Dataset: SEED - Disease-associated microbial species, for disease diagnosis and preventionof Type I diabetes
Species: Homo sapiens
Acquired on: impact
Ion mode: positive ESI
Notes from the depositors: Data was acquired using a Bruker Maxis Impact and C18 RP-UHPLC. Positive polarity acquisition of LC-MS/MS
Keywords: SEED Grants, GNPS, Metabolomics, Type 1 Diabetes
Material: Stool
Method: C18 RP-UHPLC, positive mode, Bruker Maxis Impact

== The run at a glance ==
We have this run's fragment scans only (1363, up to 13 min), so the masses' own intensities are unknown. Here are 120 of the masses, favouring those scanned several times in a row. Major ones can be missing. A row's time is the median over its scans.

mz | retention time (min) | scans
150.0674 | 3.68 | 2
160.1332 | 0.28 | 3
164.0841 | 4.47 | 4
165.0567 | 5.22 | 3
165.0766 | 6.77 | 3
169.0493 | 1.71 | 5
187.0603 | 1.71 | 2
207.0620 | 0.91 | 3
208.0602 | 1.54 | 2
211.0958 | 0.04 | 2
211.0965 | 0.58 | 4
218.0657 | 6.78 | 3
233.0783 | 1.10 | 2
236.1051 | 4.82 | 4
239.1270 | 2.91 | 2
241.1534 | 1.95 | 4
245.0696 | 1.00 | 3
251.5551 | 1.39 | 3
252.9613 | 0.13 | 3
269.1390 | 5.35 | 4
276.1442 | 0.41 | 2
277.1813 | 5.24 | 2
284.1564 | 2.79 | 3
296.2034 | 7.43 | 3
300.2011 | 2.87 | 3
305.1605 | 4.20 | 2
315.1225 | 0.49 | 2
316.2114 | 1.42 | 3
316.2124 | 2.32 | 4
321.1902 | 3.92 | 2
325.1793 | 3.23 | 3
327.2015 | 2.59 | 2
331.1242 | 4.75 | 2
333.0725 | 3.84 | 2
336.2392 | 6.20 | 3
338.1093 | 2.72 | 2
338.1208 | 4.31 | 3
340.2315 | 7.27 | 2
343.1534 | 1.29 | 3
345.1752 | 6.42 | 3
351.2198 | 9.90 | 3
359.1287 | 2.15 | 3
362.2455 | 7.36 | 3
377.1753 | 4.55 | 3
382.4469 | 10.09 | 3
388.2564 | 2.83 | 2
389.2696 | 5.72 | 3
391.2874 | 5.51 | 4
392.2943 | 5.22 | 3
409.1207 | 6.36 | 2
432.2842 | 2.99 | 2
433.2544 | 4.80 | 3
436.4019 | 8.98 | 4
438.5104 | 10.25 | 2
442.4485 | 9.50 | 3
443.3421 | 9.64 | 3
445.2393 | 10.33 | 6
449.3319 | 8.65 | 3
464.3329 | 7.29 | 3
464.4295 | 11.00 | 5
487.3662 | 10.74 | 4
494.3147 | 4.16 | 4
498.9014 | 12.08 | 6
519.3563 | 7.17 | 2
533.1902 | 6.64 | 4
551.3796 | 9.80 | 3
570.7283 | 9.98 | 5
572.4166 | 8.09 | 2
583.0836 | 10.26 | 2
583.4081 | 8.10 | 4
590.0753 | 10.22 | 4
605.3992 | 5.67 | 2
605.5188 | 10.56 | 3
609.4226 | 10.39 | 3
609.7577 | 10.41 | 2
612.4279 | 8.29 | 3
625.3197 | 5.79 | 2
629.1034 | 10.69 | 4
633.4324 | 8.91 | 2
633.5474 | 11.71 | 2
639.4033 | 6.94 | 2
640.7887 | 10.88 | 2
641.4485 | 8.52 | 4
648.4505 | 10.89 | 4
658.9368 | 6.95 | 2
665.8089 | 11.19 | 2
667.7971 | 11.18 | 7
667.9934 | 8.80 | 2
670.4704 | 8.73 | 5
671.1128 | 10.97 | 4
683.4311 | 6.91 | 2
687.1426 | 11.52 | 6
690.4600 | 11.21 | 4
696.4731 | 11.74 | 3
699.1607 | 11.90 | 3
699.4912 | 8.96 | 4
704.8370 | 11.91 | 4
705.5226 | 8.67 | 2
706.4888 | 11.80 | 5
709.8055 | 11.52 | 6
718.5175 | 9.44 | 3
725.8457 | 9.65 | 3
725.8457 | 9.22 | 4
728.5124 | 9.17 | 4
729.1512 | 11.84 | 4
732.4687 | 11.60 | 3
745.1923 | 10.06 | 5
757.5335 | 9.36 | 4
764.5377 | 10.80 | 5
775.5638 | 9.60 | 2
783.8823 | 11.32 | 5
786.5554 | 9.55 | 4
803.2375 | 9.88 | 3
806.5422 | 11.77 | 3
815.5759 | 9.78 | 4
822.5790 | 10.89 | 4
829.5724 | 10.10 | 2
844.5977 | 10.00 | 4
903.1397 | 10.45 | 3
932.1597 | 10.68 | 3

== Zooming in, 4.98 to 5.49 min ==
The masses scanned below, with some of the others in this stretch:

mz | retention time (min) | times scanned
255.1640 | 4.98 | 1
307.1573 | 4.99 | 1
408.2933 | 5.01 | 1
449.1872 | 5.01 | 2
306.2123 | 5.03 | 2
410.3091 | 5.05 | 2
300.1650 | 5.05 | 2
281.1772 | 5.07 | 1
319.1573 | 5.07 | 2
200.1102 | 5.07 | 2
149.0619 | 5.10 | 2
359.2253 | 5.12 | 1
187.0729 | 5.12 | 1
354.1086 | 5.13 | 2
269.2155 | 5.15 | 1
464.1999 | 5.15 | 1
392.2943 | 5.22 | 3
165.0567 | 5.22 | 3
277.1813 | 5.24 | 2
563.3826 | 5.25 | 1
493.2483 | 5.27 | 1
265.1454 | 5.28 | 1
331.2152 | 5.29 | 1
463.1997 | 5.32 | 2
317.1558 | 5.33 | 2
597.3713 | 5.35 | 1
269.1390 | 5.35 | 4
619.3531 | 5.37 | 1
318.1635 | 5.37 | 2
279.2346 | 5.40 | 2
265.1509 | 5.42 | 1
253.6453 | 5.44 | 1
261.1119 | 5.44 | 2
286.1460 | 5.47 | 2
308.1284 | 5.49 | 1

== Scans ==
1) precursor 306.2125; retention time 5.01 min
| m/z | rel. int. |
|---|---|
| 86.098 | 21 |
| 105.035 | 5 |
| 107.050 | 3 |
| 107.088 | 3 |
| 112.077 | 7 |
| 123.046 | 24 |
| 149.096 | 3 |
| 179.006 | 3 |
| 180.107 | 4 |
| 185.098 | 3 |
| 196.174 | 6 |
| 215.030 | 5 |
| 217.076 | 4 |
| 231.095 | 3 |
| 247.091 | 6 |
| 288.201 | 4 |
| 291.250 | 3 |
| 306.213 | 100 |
Mass differences fit H2O to 288.201. By mass alone: 86.098 C5H12N+. Formula: undetermined. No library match.

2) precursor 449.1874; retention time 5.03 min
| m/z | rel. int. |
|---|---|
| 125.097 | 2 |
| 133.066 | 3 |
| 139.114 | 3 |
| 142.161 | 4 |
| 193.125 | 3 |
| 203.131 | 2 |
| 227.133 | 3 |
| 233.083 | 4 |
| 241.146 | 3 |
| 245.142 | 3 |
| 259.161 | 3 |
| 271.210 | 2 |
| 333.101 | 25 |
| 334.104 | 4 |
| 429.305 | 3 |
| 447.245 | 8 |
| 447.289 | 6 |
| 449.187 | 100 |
Formula: undetermined. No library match.

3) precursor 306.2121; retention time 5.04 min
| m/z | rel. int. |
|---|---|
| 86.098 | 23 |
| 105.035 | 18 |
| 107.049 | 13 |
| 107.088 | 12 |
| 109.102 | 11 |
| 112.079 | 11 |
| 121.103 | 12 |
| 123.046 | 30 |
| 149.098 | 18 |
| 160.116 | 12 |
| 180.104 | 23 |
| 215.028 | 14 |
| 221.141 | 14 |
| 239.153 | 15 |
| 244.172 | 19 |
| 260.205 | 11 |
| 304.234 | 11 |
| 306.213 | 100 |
Mass differences fit CH2O2 to 260.205. By mass alone: 86.098 C5H12N+. Candidate ion formulas, none certain: C15H32NO3S+ 0.11. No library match.

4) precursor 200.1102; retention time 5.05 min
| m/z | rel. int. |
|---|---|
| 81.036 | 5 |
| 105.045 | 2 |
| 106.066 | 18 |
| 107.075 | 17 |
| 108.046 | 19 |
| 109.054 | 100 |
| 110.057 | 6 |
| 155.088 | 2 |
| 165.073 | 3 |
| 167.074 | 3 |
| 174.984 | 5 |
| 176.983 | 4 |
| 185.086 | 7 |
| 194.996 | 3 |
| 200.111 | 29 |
Candidate ion formulas, none certain: C10H18NOS+ 0.78. Assuming C10H18NOS+: fragments: 108.046 C3H10NOS+, 106.066 C7H8N+. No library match.

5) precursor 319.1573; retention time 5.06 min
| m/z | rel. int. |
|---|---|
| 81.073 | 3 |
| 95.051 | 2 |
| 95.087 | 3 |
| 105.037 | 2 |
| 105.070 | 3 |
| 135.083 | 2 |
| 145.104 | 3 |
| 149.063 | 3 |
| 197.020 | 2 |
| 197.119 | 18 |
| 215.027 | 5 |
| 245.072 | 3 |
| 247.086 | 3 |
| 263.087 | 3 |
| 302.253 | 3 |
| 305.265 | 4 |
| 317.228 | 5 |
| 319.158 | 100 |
By mass alone: 95.087 C7H11+. Formula: undetermined. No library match.

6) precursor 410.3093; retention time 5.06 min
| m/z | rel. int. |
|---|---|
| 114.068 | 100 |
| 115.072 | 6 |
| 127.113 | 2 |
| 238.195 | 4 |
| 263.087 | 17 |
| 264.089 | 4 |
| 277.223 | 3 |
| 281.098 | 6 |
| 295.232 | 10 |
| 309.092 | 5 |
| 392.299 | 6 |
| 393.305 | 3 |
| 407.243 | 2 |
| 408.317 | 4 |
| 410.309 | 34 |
Candidate ion formulas, none certain: C24H44NO2S+ 0.54; C27H40NO2+ 0.45. The first would be C24H43NO2S as [M+H]+. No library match.

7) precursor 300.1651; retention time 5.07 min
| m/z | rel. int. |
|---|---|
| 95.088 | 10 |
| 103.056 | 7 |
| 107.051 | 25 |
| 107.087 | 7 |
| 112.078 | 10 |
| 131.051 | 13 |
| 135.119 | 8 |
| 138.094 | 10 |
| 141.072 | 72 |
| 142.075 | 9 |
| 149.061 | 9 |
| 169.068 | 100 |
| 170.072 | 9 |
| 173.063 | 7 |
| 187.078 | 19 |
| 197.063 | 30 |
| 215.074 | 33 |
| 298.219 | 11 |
By mass alone: 107.087 C8H11+. Candidate ion formulas, none certain: C15H26NO3S+ 0.16. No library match.

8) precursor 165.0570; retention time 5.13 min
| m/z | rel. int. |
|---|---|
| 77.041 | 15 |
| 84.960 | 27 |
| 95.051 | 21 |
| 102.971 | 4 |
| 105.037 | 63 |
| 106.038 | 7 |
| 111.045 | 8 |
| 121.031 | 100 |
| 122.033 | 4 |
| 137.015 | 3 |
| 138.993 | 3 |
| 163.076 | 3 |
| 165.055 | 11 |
Candidate ion formulas, none certain: C6H13O3S+ 0.55. The first would be C6H12O3S as [M+H]+. Assuming C6H13O3S+: fragment formulas: 121.031 C4H9O2S+, 111.045 C6H7O2+, 105.037 C4H9OS+, 95.051 C6H7O+, 77.041 C3H9S+. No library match.

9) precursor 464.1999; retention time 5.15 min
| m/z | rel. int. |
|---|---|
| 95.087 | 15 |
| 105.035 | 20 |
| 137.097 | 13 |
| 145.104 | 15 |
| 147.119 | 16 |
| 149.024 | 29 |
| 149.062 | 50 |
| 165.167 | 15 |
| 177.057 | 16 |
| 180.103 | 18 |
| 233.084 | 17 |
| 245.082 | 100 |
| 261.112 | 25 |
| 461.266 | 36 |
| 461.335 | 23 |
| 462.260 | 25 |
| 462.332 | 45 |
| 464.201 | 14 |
By mass alone: 95.087 C7H11+. Formula: undetermined. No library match.

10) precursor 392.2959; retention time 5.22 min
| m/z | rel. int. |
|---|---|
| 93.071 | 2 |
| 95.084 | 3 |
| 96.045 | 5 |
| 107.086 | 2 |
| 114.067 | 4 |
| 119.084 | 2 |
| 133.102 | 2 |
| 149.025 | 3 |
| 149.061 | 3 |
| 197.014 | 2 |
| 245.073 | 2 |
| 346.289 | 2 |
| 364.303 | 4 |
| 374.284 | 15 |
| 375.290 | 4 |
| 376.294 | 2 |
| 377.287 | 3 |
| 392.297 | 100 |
Mass differences fit H2O to 374.284, CH2O2 to 346.289. By mass alone: 107.086 C8H11+, 93.071 C7H9+. Formula: undetermined. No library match.

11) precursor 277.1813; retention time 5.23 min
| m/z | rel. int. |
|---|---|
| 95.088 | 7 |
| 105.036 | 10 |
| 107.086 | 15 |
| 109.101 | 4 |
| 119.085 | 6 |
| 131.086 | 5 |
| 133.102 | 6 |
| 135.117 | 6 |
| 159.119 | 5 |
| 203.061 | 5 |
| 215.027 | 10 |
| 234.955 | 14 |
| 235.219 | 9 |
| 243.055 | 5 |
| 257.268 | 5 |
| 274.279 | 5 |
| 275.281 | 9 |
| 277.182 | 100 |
Tentative composition C17H25O3+.

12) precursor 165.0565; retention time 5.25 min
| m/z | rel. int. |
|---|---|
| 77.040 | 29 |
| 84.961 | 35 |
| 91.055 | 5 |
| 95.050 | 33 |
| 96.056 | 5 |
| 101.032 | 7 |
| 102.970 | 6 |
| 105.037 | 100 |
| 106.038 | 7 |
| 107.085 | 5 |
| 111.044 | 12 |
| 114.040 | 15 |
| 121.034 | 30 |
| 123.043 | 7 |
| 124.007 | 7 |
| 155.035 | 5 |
Tentative composition C9H9O3+. A better scan would help confirm this. Much of the strong signal is not assigned to this ion.

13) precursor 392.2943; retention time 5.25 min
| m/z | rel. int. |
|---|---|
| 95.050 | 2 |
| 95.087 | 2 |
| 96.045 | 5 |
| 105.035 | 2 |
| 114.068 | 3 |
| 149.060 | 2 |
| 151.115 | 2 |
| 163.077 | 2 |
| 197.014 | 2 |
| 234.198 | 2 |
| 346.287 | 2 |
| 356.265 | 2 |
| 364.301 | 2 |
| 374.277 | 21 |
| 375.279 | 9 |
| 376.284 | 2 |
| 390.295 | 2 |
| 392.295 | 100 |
Mass differences fit CH2O2 to 346.287. Formula: undetermined. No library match.

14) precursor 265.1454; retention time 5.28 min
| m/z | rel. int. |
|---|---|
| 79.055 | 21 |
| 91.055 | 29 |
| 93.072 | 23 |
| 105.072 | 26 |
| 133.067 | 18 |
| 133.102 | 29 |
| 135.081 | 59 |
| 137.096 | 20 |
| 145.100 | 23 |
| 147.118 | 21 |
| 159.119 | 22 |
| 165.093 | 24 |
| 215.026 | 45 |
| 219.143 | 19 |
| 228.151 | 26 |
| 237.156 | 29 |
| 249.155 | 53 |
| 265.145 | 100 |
Tentative composition C15H21O4+.

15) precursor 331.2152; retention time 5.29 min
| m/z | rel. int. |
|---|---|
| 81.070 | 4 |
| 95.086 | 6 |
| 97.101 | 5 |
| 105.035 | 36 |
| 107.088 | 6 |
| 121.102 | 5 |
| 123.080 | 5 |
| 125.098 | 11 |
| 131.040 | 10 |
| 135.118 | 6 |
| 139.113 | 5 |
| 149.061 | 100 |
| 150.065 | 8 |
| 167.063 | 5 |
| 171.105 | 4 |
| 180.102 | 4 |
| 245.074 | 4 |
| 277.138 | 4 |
Tentative composition C17H31O6+. Another ion of the same compound would help confirm this. (p = 0.72).
Peaks:
81.070: C6H9+
95.086: C7H11+
97.101: C7H13+
105.035: C7H5O+
121.102: C9H13+
123.080: C8H11O+
125.098: C8H13O+
135.118: C10H15+
139.113: C9H15O+
149.061: C9H9O2+

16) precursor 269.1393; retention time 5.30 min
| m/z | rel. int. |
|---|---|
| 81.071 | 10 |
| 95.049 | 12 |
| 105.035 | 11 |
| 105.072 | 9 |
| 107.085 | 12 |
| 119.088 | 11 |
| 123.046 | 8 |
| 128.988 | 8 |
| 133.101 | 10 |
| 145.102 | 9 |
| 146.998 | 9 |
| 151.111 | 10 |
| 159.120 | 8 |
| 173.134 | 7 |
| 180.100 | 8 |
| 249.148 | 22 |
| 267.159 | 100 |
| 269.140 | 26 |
Tentative composition C14H21O5+. A better scan would help confirm this. Much of the strong signal is not assigned to this ion.

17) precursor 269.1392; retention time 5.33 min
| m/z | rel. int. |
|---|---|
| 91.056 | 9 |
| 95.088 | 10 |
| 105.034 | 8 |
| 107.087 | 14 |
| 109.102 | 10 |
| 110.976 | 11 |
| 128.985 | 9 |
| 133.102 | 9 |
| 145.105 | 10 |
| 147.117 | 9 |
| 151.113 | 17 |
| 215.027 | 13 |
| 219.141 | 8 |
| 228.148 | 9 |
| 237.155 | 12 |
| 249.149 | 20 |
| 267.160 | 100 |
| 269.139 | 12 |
Ion formula C14H21O5+; adduct and structure open. A better scan would help confirm this. Much of the strong signal is not assigned to this ion.

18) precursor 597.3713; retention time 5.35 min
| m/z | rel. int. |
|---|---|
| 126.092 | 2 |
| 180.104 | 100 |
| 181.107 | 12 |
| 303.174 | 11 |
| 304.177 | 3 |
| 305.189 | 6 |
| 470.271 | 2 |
Tentatively Stercobilinogen, CCC1C(=O)NC(Cc2[nH]c(Cc3[nH]c(CC4NC(=O)C(C)C4CC)c(C)c3CCC(=O)O)c(CCC(=O)O)c2C)C1C (C33H48N4O6, [M+H]+). (p = 0.60). Likely class: Tetrapyrroles and derivatives. A better scan would help confirm this.
Peaks:
180.104: C10H14NO2+
303.174: C22H23O+
305.189: C22H25O+
Candidates for C33H48N4O6 [M+H]+, with the chance of each:
Stercobilinogen, CCC1C(=O)NC(Cc2[nH]c(Cc3[nH]c(CC4NC(=O)C(C)C4CC)c(C)c3CCC(=O)O)c(CCC(=O)O)c2C)C1C 0.60
none of these 0.40

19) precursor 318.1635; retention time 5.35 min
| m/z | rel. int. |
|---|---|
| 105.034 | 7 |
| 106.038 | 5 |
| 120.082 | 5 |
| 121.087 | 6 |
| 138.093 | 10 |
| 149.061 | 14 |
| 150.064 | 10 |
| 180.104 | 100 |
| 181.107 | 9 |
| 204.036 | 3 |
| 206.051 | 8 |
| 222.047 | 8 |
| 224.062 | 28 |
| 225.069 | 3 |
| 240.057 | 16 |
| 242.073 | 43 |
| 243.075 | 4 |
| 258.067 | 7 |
Tentative composition C13H24N3O6+. The call may need more than this one scan. Much of the strong signal is not assigned to this ion.

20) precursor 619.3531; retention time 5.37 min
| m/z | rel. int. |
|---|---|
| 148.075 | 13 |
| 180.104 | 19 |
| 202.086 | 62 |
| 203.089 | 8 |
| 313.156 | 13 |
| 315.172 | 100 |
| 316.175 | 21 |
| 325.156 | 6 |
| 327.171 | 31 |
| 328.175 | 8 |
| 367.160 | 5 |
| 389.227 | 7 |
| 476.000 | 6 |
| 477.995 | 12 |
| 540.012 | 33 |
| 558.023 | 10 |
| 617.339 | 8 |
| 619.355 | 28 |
Elutes with scan 18, and together they fit one molecule, C33H48N4O6, as [M+H]+ there and [M+Na]+ here. Tentatively Stercobilinogen, CCC1C(=O)NC(Cc2[nH]c(Cc3[nH]c(CC4NC(=O)C(C)C4CC)c(C)c3CCC(=O)O)c(CCC(=O)O)c2C)C1C (C33H48N4O6, [M+Na]+). A better scan would help confirm this. (p = 0.63).
Peaks:
180.104: C10H14NO2+
Candidates for C33H48N4O6 [M+Na]+, with the chance of each:
Stercobilinogen, CCC1C(=O)NC(Cc2[nH]c(Cc3[nH]c(CC4NC(=O)C(C)C4CC)c(C)c3CCC(=O)O)c(CCC(=O)O)c2C)C1C 0.63
none of these 0.37

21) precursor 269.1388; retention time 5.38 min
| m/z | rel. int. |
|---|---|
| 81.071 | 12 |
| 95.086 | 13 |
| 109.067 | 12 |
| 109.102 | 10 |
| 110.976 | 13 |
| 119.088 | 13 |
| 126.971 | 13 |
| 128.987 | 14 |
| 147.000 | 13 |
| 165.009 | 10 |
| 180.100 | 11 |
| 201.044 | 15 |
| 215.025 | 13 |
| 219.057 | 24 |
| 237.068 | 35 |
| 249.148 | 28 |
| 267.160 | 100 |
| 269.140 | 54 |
Probably not a sample metabolite as such: calcium adduct ion, CaC11H26O3Na+. (p = 0.62)

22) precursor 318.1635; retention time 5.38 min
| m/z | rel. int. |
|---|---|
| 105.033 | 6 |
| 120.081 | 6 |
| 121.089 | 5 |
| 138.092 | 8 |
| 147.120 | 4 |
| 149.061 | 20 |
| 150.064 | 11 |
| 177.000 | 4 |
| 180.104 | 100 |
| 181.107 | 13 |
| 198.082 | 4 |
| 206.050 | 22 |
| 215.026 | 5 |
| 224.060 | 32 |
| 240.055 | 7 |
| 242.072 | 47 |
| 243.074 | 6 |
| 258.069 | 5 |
Tentative composition C13H24N3O6+. The call may need more than this one scan. (p = 0.56).
Peaks:
105.033: C7H5O+
120.081: C8H10N+
138.092: C8H12NO+
149.061: C9H9O2+
180.104: C10H14NO2+
Candidates for C13H23N3O6 [M+H]+, with the chance of each:
Ile-Asp-Ala, CCC(C)C(N)C(=O)NC(CC(=O)O)C(=O)NC(C)C(=O)O 0.16
Leu-Asp-Ala, CC(C)CC(N)C(=O)NC(CC(=O)O)C(=O)NC(C)C(=O)O 0.06
none of these 0.78

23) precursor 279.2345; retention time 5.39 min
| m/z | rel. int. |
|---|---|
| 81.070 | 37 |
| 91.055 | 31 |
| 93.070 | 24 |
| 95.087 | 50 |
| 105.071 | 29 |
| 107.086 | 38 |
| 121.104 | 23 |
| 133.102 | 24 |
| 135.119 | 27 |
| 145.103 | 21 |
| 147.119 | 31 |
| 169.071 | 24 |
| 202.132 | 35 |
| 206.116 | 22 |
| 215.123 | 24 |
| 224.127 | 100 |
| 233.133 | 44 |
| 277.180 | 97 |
Ion formula C18H31O2+; adduct and structure open. A better scan would help confirm this. Much of the strong signal is not assigned to this ion.

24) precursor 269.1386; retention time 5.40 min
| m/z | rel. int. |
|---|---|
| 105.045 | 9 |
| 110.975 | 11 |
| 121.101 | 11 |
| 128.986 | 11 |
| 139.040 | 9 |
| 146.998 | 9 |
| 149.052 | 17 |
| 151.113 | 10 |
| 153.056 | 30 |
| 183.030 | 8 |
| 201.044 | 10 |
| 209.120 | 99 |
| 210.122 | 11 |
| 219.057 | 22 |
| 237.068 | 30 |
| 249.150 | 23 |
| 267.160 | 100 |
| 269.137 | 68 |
Ion formula C14H21O5+; adduct and structure open. A better scan would help confirm this. Much of the strong signal is not assigned to this ion.

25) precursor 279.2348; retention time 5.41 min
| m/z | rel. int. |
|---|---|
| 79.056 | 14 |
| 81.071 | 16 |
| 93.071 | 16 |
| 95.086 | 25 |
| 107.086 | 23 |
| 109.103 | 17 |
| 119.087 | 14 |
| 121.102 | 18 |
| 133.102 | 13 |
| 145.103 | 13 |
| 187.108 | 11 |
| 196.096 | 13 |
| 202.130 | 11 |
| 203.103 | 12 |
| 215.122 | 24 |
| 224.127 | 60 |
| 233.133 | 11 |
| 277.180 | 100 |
Ion formula C18H31O2+; adduct and structure open. A better scan would help confirm this. Much of the strong signal is not assigned to this ion.

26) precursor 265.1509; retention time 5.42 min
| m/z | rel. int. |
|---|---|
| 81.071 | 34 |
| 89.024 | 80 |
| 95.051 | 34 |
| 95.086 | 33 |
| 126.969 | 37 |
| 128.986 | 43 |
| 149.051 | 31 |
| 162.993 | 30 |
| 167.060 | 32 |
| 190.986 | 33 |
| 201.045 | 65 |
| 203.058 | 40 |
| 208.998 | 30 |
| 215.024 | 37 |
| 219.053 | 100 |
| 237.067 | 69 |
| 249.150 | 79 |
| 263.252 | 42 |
By mass alone: 95.086 C7H11+, 81.071 C6H9+. Formula: undetermined. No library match.

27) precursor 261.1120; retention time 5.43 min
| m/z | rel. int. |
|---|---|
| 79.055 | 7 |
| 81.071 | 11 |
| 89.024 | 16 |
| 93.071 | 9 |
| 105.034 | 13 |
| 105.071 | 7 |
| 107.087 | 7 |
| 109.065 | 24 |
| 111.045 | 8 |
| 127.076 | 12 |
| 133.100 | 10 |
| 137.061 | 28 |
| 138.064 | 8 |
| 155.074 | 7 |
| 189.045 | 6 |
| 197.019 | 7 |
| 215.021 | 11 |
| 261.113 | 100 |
Tentative composition C15H17O4+. (p = 0.54).
Peaks:
79.055: C6H7+
81.071: C6H9+
89.024: C3H5O3+
93.071: C7H9+
105.034: C7H5O+
105.071: C8H9+
107.087: C8H11+
109.065: C7H9O+
111.045: C6H7O2+
127.076: C7H11O2+
133.100: C10H13+
137.061: C8H9O2+
261.113: precursor

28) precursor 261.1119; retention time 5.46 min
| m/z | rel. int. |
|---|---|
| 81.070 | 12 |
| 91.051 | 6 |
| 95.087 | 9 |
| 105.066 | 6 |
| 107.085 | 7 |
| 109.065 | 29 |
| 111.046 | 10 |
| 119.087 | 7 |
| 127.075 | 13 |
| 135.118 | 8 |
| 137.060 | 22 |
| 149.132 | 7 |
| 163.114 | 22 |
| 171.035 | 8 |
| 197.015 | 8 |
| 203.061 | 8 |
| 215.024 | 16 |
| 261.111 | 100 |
By mass alone: 135.118 C10H15+, 95.087 C7H11+. Formula: undetermined. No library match.

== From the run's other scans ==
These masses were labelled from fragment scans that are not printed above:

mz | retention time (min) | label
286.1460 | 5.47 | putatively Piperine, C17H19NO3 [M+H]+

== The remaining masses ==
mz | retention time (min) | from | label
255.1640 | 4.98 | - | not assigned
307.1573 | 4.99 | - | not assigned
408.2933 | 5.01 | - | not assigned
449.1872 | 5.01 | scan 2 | not assigned
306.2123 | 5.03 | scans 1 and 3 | not assigned
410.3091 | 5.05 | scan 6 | not assigned
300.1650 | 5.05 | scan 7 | not assigned
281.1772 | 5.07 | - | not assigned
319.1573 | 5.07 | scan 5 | not assigned
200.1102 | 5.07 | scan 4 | not assigned
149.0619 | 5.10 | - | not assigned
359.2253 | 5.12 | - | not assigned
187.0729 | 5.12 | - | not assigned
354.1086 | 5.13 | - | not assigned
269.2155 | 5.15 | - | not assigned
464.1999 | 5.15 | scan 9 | not assigned
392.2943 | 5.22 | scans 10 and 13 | not assigned
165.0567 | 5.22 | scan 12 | tentatively C9H9O3+ (the spectrum may be mixed)
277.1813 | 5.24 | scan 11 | tentatively C17H25O3+
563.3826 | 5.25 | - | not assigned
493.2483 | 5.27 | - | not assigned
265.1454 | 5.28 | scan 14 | tentatively C15H21O4+
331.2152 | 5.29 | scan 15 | tentatively C17H31O6+
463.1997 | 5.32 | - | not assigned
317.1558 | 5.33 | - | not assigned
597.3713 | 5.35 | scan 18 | tentatively Stercobilinogen, C33H48N4O6 [M+H]+
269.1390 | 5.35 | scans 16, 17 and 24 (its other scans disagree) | tentatively C14H21O5+ (the spectrum may be mixed)
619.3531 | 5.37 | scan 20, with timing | probably [M+Na]+ of the molecule that gives 597.3713 (tentatively Stercobilinogen)
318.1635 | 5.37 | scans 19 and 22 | tentatively C13H24N3O6+ (the spectrum may be mixed)
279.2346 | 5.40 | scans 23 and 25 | probably C18H31O2+ (the spectrum may be mixed)
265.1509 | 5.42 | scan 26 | not assigned
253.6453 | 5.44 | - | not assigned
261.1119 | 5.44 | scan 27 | tentatively C15H17O4+
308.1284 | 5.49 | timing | probably [M+Na]+ of the molecule that gives 286.1460 (putatively Piperine)

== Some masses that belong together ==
- At 5.35 min, 2 masses probably come from one molecule, tentatively Stercobilinogen (C33H48N4O6): 597.3713 [M+H]+ and 619.3531 [M+Na]+.
- At 5.47 min, 2 masses probably come from one molecule, putatively Piperine (C17H19NO3): 286.1460 [M+H]+ and 308.1284 [M+Na]+.